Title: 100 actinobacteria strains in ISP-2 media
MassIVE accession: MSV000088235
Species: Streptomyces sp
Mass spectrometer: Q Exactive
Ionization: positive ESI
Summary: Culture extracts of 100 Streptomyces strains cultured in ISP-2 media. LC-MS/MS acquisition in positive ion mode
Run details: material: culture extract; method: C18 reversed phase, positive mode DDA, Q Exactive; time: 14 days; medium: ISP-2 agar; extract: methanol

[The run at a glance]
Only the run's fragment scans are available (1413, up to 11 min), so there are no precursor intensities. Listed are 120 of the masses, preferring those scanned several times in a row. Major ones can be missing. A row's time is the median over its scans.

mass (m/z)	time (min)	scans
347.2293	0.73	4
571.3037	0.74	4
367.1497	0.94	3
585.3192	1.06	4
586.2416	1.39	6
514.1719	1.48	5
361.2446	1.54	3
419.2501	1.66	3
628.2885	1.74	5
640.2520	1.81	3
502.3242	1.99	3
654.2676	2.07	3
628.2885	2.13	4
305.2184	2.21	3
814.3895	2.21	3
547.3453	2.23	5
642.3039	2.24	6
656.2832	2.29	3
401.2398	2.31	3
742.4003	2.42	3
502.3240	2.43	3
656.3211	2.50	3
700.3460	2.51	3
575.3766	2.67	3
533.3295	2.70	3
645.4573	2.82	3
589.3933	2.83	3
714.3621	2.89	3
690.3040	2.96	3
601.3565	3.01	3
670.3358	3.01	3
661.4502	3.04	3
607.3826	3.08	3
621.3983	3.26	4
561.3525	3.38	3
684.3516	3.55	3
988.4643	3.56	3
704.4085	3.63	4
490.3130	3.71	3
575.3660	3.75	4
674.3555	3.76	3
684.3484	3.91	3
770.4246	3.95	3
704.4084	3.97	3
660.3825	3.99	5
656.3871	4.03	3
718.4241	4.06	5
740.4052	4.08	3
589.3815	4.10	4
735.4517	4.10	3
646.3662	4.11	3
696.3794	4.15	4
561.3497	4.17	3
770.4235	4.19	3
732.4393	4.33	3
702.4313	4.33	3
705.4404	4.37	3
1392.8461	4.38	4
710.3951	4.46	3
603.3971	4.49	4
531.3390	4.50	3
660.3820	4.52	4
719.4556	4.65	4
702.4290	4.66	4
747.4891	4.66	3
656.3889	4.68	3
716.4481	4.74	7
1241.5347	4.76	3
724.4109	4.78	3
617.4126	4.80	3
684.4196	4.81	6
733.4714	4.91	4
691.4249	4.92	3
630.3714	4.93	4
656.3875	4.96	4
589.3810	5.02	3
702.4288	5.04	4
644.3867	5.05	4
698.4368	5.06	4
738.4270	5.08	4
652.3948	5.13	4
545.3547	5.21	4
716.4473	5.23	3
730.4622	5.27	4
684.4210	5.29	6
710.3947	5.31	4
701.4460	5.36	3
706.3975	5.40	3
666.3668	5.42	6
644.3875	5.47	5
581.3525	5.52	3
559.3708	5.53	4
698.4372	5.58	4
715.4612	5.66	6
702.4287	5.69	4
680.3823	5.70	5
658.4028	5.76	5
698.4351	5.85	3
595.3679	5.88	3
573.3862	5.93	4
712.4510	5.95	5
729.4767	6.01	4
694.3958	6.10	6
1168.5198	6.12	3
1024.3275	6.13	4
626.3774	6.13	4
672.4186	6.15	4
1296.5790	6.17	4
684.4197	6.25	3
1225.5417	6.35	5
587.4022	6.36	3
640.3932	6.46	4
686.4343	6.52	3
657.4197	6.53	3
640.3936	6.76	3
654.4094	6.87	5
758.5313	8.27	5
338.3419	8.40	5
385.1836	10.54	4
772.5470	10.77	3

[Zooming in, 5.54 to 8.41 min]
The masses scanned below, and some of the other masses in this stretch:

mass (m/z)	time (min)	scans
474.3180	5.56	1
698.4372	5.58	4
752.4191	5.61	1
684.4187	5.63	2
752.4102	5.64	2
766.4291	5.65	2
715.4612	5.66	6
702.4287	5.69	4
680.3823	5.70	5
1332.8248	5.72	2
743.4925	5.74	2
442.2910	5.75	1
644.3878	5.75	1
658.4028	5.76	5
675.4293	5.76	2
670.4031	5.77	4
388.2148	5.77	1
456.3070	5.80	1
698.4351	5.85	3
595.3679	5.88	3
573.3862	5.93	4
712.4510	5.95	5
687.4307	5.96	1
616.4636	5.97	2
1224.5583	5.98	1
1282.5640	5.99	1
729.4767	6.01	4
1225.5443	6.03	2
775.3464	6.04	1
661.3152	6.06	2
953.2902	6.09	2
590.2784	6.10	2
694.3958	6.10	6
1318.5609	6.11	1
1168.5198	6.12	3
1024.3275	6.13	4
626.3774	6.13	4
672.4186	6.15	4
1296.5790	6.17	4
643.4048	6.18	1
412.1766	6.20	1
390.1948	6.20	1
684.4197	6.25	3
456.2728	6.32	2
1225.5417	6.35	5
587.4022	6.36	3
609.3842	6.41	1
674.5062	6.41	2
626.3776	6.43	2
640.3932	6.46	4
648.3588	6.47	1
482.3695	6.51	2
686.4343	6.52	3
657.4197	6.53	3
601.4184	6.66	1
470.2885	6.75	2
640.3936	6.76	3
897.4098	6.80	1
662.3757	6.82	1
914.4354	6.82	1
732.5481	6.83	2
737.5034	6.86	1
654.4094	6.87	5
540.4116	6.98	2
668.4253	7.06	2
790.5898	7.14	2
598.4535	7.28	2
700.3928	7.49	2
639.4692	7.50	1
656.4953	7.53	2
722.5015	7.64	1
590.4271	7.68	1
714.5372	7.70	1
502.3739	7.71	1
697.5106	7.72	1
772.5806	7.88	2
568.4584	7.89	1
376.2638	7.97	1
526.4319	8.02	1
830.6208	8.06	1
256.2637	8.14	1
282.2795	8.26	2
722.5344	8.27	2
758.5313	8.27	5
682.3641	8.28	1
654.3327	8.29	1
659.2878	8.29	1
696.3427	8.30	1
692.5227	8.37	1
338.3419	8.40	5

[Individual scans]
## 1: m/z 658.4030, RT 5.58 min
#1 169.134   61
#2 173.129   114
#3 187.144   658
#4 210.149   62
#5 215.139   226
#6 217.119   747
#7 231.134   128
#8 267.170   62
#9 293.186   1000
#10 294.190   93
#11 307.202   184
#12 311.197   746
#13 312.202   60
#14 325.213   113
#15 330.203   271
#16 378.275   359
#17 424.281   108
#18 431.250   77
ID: Small ions: 173.129 C8H17N2O2+, 169.134 C9H17N2O+. Ranked ion formulas (unconfirmed): C31H56N5O10+, score 0.11.

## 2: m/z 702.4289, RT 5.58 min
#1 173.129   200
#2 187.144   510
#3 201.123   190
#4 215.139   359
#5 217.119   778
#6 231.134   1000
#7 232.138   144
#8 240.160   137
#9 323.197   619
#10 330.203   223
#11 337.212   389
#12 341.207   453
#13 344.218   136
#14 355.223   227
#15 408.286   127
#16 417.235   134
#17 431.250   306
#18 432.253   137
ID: Unassigned.

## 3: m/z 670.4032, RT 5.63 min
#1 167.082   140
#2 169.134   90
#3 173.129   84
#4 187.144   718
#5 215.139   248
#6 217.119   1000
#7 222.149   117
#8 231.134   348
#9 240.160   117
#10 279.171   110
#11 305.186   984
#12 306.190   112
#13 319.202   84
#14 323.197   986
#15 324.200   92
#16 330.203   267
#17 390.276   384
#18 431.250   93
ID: Best ion formula, uncertain: C32H56N5O10+. Confidence 0.75.
Fragment ions:
167.082 C8H11N2O2+
169.134 C9H17N2O+
173.129 C8H17N2O2+
187.144 C9H19N2O2+
215.139 C10H19N2O3+
217.119 C9H17N2O4+
222.149 C13H20NO2+
231.134 C10H19N2O4+
240.160 C13H22NO3+
279.171 C15H23N2O3+
305.186 C17H25N2O3+
319.202 C18H27N2O3+
323.197 C17H27N2O4+
330.203 C15H28N3O5+
390.276 C22H36N3O3+
431.250 C19H35N4O7+

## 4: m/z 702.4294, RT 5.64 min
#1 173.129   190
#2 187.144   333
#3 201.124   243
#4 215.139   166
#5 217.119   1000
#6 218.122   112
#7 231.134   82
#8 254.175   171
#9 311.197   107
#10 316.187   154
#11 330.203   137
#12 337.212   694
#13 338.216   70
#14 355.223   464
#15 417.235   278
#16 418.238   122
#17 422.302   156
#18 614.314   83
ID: Best ion formula, uncertain: C33H60N5O11+. This ion alone may not settle the call. Confidence 0.75.
Fragment ions:
173.129 C8H17N2O2+
187.144 C9H19N2O2+
215.139 C10H19N2O3+
217.119 C9H17N2O4+
231.134 C10H19N2O4+
254.175 C14H24NO3+
311.197 C16H27N2O4+
316.187 C14H26N3O5+
330.203 C15H28N3O5+
337.212 C18H29N2O4+
355.223 C18H31N2O5+
422.302 C23H40N3O4+

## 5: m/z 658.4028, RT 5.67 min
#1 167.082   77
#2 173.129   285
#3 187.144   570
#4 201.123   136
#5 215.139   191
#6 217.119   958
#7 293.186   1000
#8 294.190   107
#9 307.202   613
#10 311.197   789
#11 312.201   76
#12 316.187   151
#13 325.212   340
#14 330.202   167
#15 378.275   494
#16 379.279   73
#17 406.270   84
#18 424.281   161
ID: Small ions: 167.082 C8H11N2O2+. Ranked ion formulas (unconfirmed): C31H56N5O10+, score 0.11.

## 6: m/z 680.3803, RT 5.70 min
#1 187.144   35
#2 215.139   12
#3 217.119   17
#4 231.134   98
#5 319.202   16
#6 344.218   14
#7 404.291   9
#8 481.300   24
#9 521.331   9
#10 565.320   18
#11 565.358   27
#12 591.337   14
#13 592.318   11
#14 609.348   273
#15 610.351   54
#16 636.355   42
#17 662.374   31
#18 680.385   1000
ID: Unassigned.

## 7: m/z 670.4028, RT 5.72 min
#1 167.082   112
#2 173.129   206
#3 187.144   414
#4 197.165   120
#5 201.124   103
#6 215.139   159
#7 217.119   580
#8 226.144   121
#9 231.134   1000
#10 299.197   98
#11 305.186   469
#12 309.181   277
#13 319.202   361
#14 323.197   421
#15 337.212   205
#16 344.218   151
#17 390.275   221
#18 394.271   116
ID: Best ion formula, uncertain: C32H56N5O10+. Confidence 0.75.
Fragment ions:
167.082 C8H11N2O2+
173.129 C8H17N2O2+
187.144 C9H19N2O2+
197.165 C11H21N2O+
215.139 C10H19N2O3+
217.119 C9H17N2O4+
226.144 C12H20NO3+
231.134 C10H19N2O4+
299.197 C15H27N2O4+
305.186 C17H25N2O3+
309.181 C16H25N2O4+
319.202 C18H27N2O3+
323.197 C17H27N2O4+
337.212 C18H29N2O4+
344.218 C16H30N3O5+
390.275 C22H36N3O3+
394.271 C21H36N3O4+

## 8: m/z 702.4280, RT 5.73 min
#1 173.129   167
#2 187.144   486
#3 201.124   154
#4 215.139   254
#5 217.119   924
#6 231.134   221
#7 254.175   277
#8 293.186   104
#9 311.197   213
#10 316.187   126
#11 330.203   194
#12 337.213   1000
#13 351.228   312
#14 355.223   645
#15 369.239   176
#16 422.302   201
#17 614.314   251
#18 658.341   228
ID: Best ion formula, uncertain: C33H60N5O11+. This ion alone may not settle the call. Confidence 0.71.
Fragment ions:
173.129 C8H17N2O2+
187.144 C9H19N2O2+
215.139 C10H19N2O3+
217.119 C9H17N2O4+
231.134 C10H19N2O4+
254.175 C14H24NO3+
293.186 C16H25N2O3+
311.197 C16H27N2O4+
316.187 C14H26N3O5+
330.203 C15H28N3O5+
337.213 C18H29N2O4+
351.228 C19H31N2O4+
355.223 C18H31N2O5+
369.239 C19H33N2O5+
422.302 C23H40N3O4+
614.314 C28H46N4O11+•

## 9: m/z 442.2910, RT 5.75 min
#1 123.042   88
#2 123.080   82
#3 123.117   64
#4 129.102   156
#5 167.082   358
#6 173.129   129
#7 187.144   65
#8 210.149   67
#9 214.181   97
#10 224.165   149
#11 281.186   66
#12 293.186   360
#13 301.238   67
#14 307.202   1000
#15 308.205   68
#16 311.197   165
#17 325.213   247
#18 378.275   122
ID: C22H40N3O6+; most likely C22H39N3O6 as [M+H]+. No structure assigned. Confidence 0.84. Likely class: Peptidomimetics.
Fragment ions:
123.080 C8H11O+
123.117 C9H15+
129.102 C6H13N2O+
167.082 C8H11N2O2+
173.129 C8H17N2O2+
187.144 C9H19N2O2+
210.149 C12H20NO2+
214.181 C12H24NO2+
224.165 C13H22NO2+
281.186 C15H25N2O3+
293.186 C16H25N2O3+
301.238 C17H33O4+
307.202 C17H27N2O3+
311.197 C16H27N2O4+
325.213 C17H29N2O4+
378.275 C21H36N3O3+ loss of CH2O2 + H2O

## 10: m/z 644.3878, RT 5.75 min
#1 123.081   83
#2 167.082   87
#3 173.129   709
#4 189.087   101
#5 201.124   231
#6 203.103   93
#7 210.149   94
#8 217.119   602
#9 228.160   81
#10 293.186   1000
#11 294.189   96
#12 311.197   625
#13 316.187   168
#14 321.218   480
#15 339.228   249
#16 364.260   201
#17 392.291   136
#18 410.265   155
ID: C30H54N5O10+; most likely C30H53N5O10 as [M+H]+. No structure assigned. Confidence 0.72.
Fragment ions:
123.081 C8H11O+
167.082 C8H11N2O2+
173.129 C8H17N2O2+
189.087 C7H13N2O4+
203.103 C8H15N2O4+
210.149 C12H20NO2+
217.119 C9H17N2O4+
228.160 C12H22NO3+
293.186 C16H25N2O3+
311.197 C16H27N2O4+
316.187 C14H26N3O5+
321.218 C18H29N2O3+
339.228 C18H31N2O4+
364.260 C20H34N3O3+
392.291 C22H38N3O3+
410.265 C21H36N3O5+

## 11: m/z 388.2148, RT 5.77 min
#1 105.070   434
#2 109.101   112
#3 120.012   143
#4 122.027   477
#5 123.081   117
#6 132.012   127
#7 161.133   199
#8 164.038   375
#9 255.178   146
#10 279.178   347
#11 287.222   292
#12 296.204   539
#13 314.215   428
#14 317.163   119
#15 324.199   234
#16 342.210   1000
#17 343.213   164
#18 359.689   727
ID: Best ion formula, uncertain: C19H34NO5S+. Confidence 0.83.
Fragment ions:
105.070 C8H9+
109.101 C8H13+
120.012 C3H6NO2S+
122.027 C3H8NO2S+
123.081 C8H11O+
132.012 C4H6NO2S+
161.133 C12H17+
164.038 C5H10NO3S+
255.178 C15H27OS+
279.178 C17H27OS+
287.222 C16H31O4+
296.204 C17H30NOS+ loss of C2H4O4
314.215 C17H32NO2S+ loss of C2H2O3
324.199 C18H30NO2S+ loss of CH2O2 + H2O
342.210 C18H32NO3S+ loss of CH2O2

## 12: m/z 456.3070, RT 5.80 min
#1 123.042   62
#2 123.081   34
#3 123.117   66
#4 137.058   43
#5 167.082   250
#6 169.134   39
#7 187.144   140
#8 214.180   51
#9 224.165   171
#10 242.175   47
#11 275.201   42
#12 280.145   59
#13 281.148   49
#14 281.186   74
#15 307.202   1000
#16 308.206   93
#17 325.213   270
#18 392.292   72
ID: Best ion formula, uncertain: C23H42N3O6+. Confidence 0.68.
Fragment ions:
123.117 C9H15+
167.082 C8H11N2O2+
187.144 C9H19N2O2+
214.180 C12H24NO2+
224.165 C13H22NO2+
242.175 C13H24NO3+
275.201 C18H27O2+
281.148 C14H21N2O4+
281.186 C15H25N2O3+
307.202 C17H27N2O3+
325.213 C17H29N2O4+
392.292 C22H38N3O3+ loss of CH2O2 + H2O

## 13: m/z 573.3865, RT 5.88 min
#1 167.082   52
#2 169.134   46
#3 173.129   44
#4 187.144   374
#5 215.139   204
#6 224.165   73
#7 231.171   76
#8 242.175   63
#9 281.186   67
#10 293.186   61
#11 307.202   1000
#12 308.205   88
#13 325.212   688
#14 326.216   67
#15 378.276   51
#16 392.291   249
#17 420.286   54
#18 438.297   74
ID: C28H53N4O8+; most likely C28H52N4O8 as [M+H]+. No structure assigned. Confidence 0.97.
Fragment ions:
167.082 C8H11N2O2+
169.134 C9H17N2O+
173.129 C8H17N2O2+
187.144 C9H19N2O2+
215.139 C10H19N2O3+
224.165 C13H22NO2+
231.171 C11H23N2O3+
242.175 C13H24NO3+
281.186 C15H25N2O3+
293.186 C16H25N2O3+
307.202 C17H27N2O3+
325.212 C17H29N2O4+
378.276 C21H36N3O3+
392.291 C22H38N3O3+
438.297 C23H40N3O5+

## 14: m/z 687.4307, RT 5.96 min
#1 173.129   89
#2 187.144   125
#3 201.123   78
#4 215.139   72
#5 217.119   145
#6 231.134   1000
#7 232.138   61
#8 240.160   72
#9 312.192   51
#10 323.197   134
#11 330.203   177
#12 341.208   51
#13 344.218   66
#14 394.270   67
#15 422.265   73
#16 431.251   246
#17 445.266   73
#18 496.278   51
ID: C32H59N6O10+; most likely C32H55N5O10 as [M+NH4]+. No structure assigned. Confidence 0.98.
Fragment ions:
173.129 C8H17N2O2+
187.144 C9H19N2O2+
215.139 C10H19N2O3+
240.160 C13H22NO3+
312.192 C15H26N3O4+
330.203 C15H28N3O5+
344.218 C16H30N3O5+
394.270 C21H36N3O4+
422.265 C22H36N3O5+
431.251 C19H35N4O7+
445.266 C20H37N4O7+
496.278 C23H38N5O7+

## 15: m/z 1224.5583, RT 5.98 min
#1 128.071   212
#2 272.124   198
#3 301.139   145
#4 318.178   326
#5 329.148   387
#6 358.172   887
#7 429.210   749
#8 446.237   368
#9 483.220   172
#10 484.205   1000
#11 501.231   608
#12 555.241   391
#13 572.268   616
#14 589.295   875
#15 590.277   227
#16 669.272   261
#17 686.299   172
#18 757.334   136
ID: Unknown.

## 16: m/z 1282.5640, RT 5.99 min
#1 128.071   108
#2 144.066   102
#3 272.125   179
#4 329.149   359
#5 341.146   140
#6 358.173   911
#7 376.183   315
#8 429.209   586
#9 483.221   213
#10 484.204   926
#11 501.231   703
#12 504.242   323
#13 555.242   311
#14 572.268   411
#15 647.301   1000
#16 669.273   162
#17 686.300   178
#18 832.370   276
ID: Small ions: 144.066 C6H10NO3+, 128.071 C6H10NO2+.

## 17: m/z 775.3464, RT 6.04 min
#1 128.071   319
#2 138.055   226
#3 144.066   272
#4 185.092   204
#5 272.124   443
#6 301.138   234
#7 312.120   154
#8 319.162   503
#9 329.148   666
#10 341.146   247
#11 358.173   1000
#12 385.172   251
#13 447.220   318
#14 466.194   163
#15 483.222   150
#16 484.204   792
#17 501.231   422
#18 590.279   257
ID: Small ions: 144.066 C6H10NO3+, 138.055 C7H8NO2+, 128.071 C6H10NO2+.

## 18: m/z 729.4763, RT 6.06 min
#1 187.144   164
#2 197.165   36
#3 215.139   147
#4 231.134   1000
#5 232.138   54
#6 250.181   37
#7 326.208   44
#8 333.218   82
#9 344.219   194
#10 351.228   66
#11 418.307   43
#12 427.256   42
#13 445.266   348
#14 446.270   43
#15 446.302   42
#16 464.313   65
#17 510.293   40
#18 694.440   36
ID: Not annotated.

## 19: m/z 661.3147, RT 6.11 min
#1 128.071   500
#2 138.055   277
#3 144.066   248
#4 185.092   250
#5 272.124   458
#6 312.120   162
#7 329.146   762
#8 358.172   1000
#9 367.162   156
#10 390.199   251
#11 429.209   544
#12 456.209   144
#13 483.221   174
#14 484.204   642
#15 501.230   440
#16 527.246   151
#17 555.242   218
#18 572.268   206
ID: C26H45N8O12+; most likely C26H44N8O12 as [M+H]+. No structure assigned. Confidence 0.94. Likely class: Carboxylic acids and derivatives.
Fragment ions:
128.071 C6H10NO2+
138.055 C7H8NO2+
144.066 C6H10NO3+
185.092 C8H13N2O3+
367.162 C16H23N4O6+
390.199 C15H28N5O7+
484.204 C20H30N5O9+
527.246 C22H35N6O9+
555.242 C23H35N6O10+
572.268 C23H38N7O10+ loss of C3H7NO2

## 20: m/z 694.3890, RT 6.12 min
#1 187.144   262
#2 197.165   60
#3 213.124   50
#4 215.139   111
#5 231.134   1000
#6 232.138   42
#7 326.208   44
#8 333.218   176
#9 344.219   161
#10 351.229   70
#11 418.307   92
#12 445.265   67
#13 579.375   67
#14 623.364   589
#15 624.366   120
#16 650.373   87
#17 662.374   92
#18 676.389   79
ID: Level 4: C40H48FN7O3 | [M+H]+.
Fragment ions:
187.144 C9H19N2O2+
197.165 C11H21N2O+
213.124 C10H17N2O3+
215.139 C10H19N2O3+
231.134 C11H15N6+
326.208 C17H24N7+
333.218 C19H29N2O3+
344.219 C17H26N7O+

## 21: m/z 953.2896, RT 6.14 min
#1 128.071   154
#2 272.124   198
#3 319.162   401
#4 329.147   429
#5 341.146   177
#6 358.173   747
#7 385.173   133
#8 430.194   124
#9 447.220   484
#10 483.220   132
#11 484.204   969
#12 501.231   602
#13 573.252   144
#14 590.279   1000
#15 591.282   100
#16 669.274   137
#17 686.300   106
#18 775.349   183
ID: Small ions: 128.071 C6H10NO2+.

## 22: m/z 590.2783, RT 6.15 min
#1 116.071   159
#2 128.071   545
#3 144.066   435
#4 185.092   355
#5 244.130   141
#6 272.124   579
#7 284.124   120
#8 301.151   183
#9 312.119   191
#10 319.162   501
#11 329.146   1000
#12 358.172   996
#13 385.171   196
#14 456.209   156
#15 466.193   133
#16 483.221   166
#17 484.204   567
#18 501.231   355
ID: Small ions: 144.066 C6H10NO3+, 128.071 C6H10NO2+, 116.071 C5H10NO2+.

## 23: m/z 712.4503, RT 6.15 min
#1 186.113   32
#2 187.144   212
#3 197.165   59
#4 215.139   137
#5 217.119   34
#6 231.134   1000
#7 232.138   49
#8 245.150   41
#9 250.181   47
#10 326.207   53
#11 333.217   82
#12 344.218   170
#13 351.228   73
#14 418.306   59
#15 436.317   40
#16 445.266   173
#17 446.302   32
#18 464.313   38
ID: Unassigned.

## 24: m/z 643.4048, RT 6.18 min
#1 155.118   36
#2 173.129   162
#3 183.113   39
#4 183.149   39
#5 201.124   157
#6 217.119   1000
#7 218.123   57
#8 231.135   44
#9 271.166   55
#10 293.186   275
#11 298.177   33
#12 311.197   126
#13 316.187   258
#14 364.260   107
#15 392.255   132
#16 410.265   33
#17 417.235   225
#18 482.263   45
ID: Ranked ion formulas (unconfirmed): C35H55N4O7+, score 0.25.

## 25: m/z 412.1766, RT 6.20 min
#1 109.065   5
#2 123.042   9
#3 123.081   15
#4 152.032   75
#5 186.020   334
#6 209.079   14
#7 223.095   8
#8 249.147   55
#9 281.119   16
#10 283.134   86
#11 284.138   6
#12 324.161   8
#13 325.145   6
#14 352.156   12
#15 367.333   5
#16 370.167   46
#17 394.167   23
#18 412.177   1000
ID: C18H31NNaO6S+; most likely C18H31NO6S as [M+Na]+. No structure assigned. Confidence 0.98. Likely class: Carboxylic acids and derivatives.
Fragment ions:
123.081 C8H11O+
152.032 C5H7NNaO3+
186.020 C5H9NNaO3S+
209.079 C9H14NaO4+
249.147 C13H22NaO3+
281.119 C13H22NaO3S+
283.134 C13H24NaO3S+
370.167 C16H29NNaO5S+ loss of C2H2O
394.167 C18H29NNaO5S+ loss of H2O
412.177 precursor

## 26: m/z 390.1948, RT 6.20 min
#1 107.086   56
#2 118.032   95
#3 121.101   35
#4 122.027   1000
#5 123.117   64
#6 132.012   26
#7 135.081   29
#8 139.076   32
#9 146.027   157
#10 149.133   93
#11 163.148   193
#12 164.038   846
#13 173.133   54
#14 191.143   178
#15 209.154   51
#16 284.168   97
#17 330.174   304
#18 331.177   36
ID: Elutes with scan 25, and the two masses fit one molecule, C18H31NO6S, as [M+Na]+ there and [M+H]+ here. So this ion is probably C18H32NO6S+.
Fragment ions:
107.086 C8H11+
118.032 C4H8NOS+
122.027 C3H8NO2S+
123.117 C9H15+
146.027 C5H8NO2S+
149.133 C11H17+
163.148 C12H19+
164.038 C5H10NO3S+
173.133 C13H17+
191.143 C13H19O+
209.154 C13H21O2+
284.168 C15H26NO2S+
330.174 C16H28NO4S+ loss of C2H4O2

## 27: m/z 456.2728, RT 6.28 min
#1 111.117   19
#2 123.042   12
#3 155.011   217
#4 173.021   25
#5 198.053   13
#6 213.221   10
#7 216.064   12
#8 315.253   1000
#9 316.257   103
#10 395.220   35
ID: Ion formula C20H43NO8P+; adduct and structure open. Confidence 1.00. Likely class: Glycerophospholipids.
Fragment ions:
155.011 C3H8O5P+
315.253 C18H35O4+

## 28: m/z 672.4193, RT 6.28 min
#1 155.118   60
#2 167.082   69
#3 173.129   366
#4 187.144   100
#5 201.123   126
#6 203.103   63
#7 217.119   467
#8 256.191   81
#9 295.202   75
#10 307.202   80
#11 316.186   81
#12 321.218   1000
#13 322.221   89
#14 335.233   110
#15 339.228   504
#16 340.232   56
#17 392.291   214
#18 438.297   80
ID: Small ions: 167.082 C8H11N2O2+, 155.118 C8H15N2O+.

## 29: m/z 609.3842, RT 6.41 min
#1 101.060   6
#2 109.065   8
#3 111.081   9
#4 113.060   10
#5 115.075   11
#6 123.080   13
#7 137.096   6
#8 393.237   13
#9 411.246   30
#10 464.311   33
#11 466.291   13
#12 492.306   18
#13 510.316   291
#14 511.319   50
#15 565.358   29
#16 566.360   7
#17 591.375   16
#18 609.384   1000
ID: C29H54N4NaO8+; most likely C29H54N4O8 as [M+Na]+. No structure assigned. Confidence 0.96.
Fragment ions:
123.080 C8H11O+
591.375 C29H52N4NaO7+ loss of H2O
609.384 precursor

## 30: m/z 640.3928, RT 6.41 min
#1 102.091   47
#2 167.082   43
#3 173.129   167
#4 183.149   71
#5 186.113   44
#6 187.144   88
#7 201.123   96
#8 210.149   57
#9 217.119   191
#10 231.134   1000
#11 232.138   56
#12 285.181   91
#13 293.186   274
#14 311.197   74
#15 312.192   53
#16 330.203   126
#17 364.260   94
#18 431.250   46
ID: Not annotated.

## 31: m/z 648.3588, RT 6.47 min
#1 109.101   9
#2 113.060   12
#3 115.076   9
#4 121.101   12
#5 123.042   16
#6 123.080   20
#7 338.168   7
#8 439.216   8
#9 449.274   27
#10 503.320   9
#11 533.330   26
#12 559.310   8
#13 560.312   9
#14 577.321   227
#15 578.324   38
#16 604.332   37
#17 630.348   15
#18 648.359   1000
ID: C30H51N5NaO9+; most likely C30H51N5O9 as [M+Na]+. No structure assigned. This ion alone may not settle the call. Confidence 0.77.
Fragment ions:
113.060 C6H9O2+
121.101 C9H13+
123.042 C5H8NaO2+
123.080 C8H11O+
533.330 C26H46N4NaO6+
630.348 C30H49N5NaO8+ loss of H2O
648.359 precursor

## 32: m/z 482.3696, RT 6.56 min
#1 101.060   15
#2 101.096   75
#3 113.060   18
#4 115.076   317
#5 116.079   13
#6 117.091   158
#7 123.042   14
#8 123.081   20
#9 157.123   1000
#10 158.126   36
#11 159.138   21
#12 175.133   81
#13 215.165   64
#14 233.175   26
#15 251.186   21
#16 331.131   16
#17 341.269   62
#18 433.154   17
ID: C24H52NO8+; most likely C24H48O8 as [M+NH4]+. No structure assigned. Confidence 0.97. Likely class: Organooxygen compounds.
Possible structures for C24H48O8 [M+NH4]+ (probability):
C=CCOCC(C)OCC(C)OCC(C)OCC(C)OCC(C)OCC(C)OCC(C)O (in silico) (17%)
not listed (83%)
Fragment ions:
101.096 C6H13O+
115.076 C6H11O2+
117.091 C6H13O2+
157.123 C9H17O2+
175.133 C9H19O3+
215.165 C12H23O3+

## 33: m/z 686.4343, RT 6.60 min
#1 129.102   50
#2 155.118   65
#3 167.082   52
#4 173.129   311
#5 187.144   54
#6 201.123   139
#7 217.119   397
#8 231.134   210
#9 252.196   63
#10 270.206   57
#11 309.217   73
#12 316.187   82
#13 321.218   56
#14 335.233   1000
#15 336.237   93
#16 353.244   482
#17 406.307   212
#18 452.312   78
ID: Small ions: 167.082 C8H11N2O2+, 155.118 C8H15N2O+.

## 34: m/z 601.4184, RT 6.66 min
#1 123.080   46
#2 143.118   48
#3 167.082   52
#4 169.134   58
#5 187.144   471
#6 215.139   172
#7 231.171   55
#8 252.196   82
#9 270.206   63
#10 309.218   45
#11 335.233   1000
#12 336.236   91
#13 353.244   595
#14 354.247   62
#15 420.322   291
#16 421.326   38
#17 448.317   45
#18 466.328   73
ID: C30H57N4O8+; most likely C30H56N4O8 as [M+H]+. No structure assigned. Confidence 0.83.
Fragment ions:
123.080 C8H11O+
143.118 C7H15N2O+
167.082 C8H11N2O2+
169.134 C9H17N2O+
187.144 C9H19N2O2+
215.139 C10H19N2O3+
231.171 C11H23N2O3+
252.196 C15H26NO2+
270.206 C15H28NO3+
309.218 C17H29N2O3+
335.233 C19H31N2O3+
353.244 C19H33N2O4+
420.322 C24H42N3O3+
466.328 C25H44N3O5+

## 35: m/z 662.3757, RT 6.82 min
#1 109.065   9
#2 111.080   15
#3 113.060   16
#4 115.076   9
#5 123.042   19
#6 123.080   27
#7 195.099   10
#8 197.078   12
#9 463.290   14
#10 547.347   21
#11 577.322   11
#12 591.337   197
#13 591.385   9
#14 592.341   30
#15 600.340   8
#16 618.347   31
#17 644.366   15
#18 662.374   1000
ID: C31H53N5NaO9+; most likely C31H53N5O9 as [M+Na]+. No structure assigned. Confidence 0.79.
Fragment ions:
109.065 C7H9O+
111.080 C7H11O+
113.060 C6H9O2+
115.076 C6H11O2+
123.042 C5H8NaO2+
123.080 C8H11O+
195.099 C9H16NaO3+
197.078 C8H14NaO4+
644.366 C31H51N5NaO8+ loss of H2O
662.374 precursor

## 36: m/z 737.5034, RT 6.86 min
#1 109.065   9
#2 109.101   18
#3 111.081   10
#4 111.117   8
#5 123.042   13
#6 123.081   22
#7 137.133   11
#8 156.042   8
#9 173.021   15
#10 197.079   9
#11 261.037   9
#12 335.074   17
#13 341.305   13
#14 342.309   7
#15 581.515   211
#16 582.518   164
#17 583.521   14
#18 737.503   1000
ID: Likely PPG (12), CC(O)COC(C)COC(C)COC(C)COC(C)COC(C)COC(C)COC(C)COC(C)COC(C)COC(C)COC(C)CO (C36H74O13, [M+Na]+). Confidence 0.83. Likely class: Organooxygen compounds. This ion alone may not settle the call.
Fragment ions:
109.065 C7H9O+
109.101 C8H13+
111.081 C7H11O+
123.081 C8H11O+
137.133 C10H17+
341.305 C21H41O3+
581.515 C34H70NaO5+
737.503 precursor

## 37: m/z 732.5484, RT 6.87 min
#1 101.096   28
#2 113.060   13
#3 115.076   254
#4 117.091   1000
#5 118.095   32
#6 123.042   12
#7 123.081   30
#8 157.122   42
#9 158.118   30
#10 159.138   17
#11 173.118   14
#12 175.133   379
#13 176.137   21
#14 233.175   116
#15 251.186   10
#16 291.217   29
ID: Appears at about the same time as scan 36, and the two masses fit one molecule, C36H74O13, as [M+Na]+ there and [M+NH4]+ here. Likely PPG (12), CC(O)COC(C)COC(C)COC(C)COC(C)COC(C)COC(C)COC(C)COC(C)COC(C)COC(C)COC(C)CO (C36H74O13, [M+NH4]+). Confidence 0.88. Likely class: Organooxygen compounds.
Possible structures for C36H74O13 [M+NH4]+ (probability):
PPG (12), CC(O)COC(C)COC(C)COC(C)COC(C)COC(C)COC(C)COC(C)COC(C)COC(C)COC(C)COC(C)CO (88%)
not listed (12%)
Fragment ions:
115.076 C6H11O2+
117.091 C6H13O2+
157.122 C9H17O2+
175.133 C9H19O3+
233.175 C12H25O4+

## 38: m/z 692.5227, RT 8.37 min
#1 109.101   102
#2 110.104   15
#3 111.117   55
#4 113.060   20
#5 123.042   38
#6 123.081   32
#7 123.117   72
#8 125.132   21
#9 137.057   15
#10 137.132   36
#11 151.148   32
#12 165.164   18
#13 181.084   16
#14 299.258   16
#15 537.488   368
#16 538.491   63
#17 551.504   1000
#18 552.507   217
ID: [M+H]+ of PE 32:0, C37H74NO8P (rule-based lipid annotation). Only the total of carbons and double bonds is known.
Fragment ions:
109.101 C8H13+
111.117 C8H15+
123.117 C9H15+
537.488 C34H65O4+
551.504 C35H67O4+

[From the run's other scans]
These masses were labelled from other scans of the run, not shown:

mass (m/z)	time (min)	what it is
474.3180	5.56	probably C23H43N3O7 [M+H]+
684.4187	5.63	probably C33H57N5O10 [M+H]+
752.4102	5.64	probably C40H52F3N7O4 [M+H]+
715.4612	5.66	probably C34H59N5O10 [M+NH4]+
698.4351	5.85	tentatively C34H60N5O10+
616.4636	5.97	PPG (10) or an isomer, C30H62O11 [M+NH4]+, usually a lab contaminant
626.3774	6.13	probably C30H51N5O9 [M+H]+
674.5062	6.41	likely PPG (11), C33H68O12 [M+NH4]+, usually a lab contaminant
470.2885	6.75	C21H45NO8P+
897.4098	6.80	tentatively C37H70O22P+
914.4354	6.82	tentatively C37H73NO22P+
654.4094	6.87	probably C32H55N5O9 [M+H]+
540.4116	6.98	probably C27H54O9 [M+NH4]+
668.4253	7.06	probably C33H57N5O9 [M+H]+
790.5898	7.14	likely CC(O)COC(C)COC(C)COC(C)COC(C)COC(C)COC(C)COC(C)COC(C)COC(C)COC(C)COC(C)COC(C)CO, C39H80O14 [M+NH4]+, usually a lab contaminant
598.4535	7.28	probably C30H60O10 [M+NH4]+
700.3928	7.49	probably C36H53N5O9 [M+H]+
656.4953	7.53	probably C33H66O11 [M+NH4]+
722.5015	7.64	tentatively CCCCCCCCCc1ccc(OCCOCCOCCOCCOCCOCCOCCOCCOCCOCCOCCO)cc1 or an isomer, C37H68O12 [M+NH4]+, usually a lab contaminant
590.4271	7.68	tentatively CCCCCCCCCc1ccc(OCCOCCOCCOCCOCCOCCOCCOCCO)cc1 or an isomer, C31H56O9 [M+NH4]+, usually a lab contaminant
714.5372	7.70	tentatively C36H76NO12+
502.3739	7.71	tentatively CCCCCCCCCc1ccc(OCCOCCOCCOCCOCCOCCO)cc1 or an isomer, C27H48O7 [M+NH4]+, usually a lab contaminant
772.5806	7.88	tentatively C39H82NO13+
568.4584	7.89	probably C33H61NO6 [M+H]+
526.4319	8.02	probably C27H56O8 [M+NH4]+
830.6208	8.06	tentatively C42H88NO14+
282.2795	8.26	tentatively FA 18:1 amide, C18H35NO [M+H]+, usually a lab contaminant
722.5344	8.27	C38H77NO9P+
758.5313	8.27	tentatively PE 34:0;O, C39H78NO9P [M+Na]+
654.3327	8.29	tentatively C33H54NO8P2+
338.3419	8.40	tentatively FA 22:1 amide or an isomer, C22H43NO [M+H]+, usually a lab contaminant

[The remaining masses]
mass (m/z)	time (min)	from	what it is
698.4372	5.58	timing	probably [M+H]+ of the molecule that gives 715.4612 (C34H59N5O10)
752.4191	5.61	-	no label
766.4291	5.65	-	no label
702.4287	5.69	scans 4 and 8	tentatively C33H60N5O11+
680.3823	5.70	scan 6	no label
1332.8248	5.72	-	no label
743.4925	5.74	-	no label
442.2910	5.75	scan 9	probably C22H39N3O6 [M+H]+
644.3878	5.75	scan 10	probably C30H53N5O10 [M+H]+
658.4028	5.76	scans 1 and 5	no label
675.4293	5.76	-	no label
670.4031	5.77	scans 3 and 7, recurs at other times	tentatively C32H56N5O10+ (perhaps background, or a peak's tail)
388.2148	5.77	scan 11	tentatively C19H34NO5S+
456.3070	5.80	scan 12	tentatively C23H42N3O6+
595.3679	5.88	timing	probably [M+Na]+ of the molecule that gives 573.3862 (C28H52N4O8)
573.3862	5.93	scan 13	probably C28H52N4O8 [M+H]+
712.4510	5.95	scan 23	no label
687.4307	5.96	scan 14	probably C32H55N5O10 [M+NH4]+
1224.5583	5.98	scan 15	no label
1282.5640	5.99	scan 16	no label
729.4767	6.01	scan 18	no label
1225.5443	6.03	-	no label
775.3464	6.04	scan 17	no label
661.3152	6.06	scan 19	probably C26H44N8O12 [M+H]+
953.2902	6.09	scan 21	no label
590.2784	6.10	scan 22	no label
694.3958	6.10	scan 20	probably C40H48FN7O3 [M+H]+
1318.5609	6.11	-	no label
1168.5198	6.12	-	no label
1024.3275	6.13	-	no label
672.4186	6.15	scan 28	no label
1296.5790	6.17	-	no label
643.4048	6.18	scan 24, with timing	probably [M+NH4]+ of the molecule that gives 626.3774 (C30H51N5O9)
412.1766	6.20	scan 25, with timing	probably [M+Na]+ of the molecule that gives 390.1948 (C18H31NO6S)
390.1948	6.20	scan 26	probably C18H31NO6S [M+H]+
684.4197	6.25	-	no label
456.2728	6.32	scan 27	C20H43NO8P+
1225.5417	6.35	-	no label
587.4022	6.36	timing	probably [M+H]+ of the molecule that gives 609.3842 (C29H54N4O8)
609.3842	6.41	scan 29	probably C29H54N4O8 [M+Na]+
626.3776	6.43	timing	probably [M+H]+ of the molecule that gives 648.3588 (C30H51N5O9)
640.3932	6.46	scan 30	no label
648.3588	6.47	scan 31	probably C30H51N5O9 [M+Na]+
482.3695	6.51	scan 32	probably C24H48O8 [M+NH4]+
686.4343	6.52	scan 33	no label
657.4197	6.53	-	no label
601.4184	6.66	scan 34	probably C30H56N4O8 [M+H]+
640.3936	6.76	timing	probably [M+H]+ of the molecule that gives 662.3757 (C31H53N5O9)
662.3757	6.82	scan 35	probably C31H53N5O9 [M+Na]+
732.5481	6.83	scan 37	likely PPG (12), C36H74O13 [M+NH4]+, usually a lab contaminant
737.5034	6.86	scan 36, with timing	probably [M+Na]+ of the molecule that gives 732.5481 (likely PPG (12)), usually a lab contaminant
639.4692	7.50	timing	probably [M+H]+ of the molecule that gives 656.4953 (C33H66O11)
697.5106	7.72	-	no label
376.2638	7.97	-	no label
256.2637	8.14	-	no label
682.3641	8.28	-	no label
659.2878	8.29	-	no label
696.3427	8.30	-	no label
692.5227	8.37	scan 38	PE 32:0, C37H74NO8P [M+H]+

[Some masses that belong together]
- At 5.66 min, 2 masses probably come from one molecule, C34H59N5O10: 715.4612 [M+NH4]+ and 698.4372 [M+H]+.
- At 5.93 min, 2 masses probably come from one molecule, C28H52N4O8: 573.3862 [M+H]+ and 595.3679 [M+Na]+.
- At 6.13 min, 2 masses probably come from one molecule, C30H51N5O9: 626.3774 [M+H]+ and 643.4048 [M+NH4]+.
- At 6.20 min, 2 masses probably come from one molecule, C18H31NO6S: 390.1948 [M+H]+ and 412.1766 [M+Na]+.
- At 6.41 min, 2 masses probably come from one molecule, C29H54N4O8: 609.3842 [M+Na]+ and 587.4022 [M+H]+.
- At 6.47 min, 2 masses probably come from one molecule, C30H51N5O9: 648.3588 [M+Na]+ and 626.3776 [M+H]+.
- At 6.82 min, 2 masses probably come from one molecule, C31H53N5O9: 662.3757 [M+Na]+ and 640.3936 [M+H]+.
- At 6.83 min, 2 masses probably come from one molecule, likely PPG (12) (C36H74O13), usually a lab contaminant: 732.5481 [M+NH4]+ and 737.5034 [M+Na]+.
- At 7.53 min, 2 masses probably come from one molecule, C33H66O11: 656.4953 [M+NH4]+ and 639.4692 [M+H]+.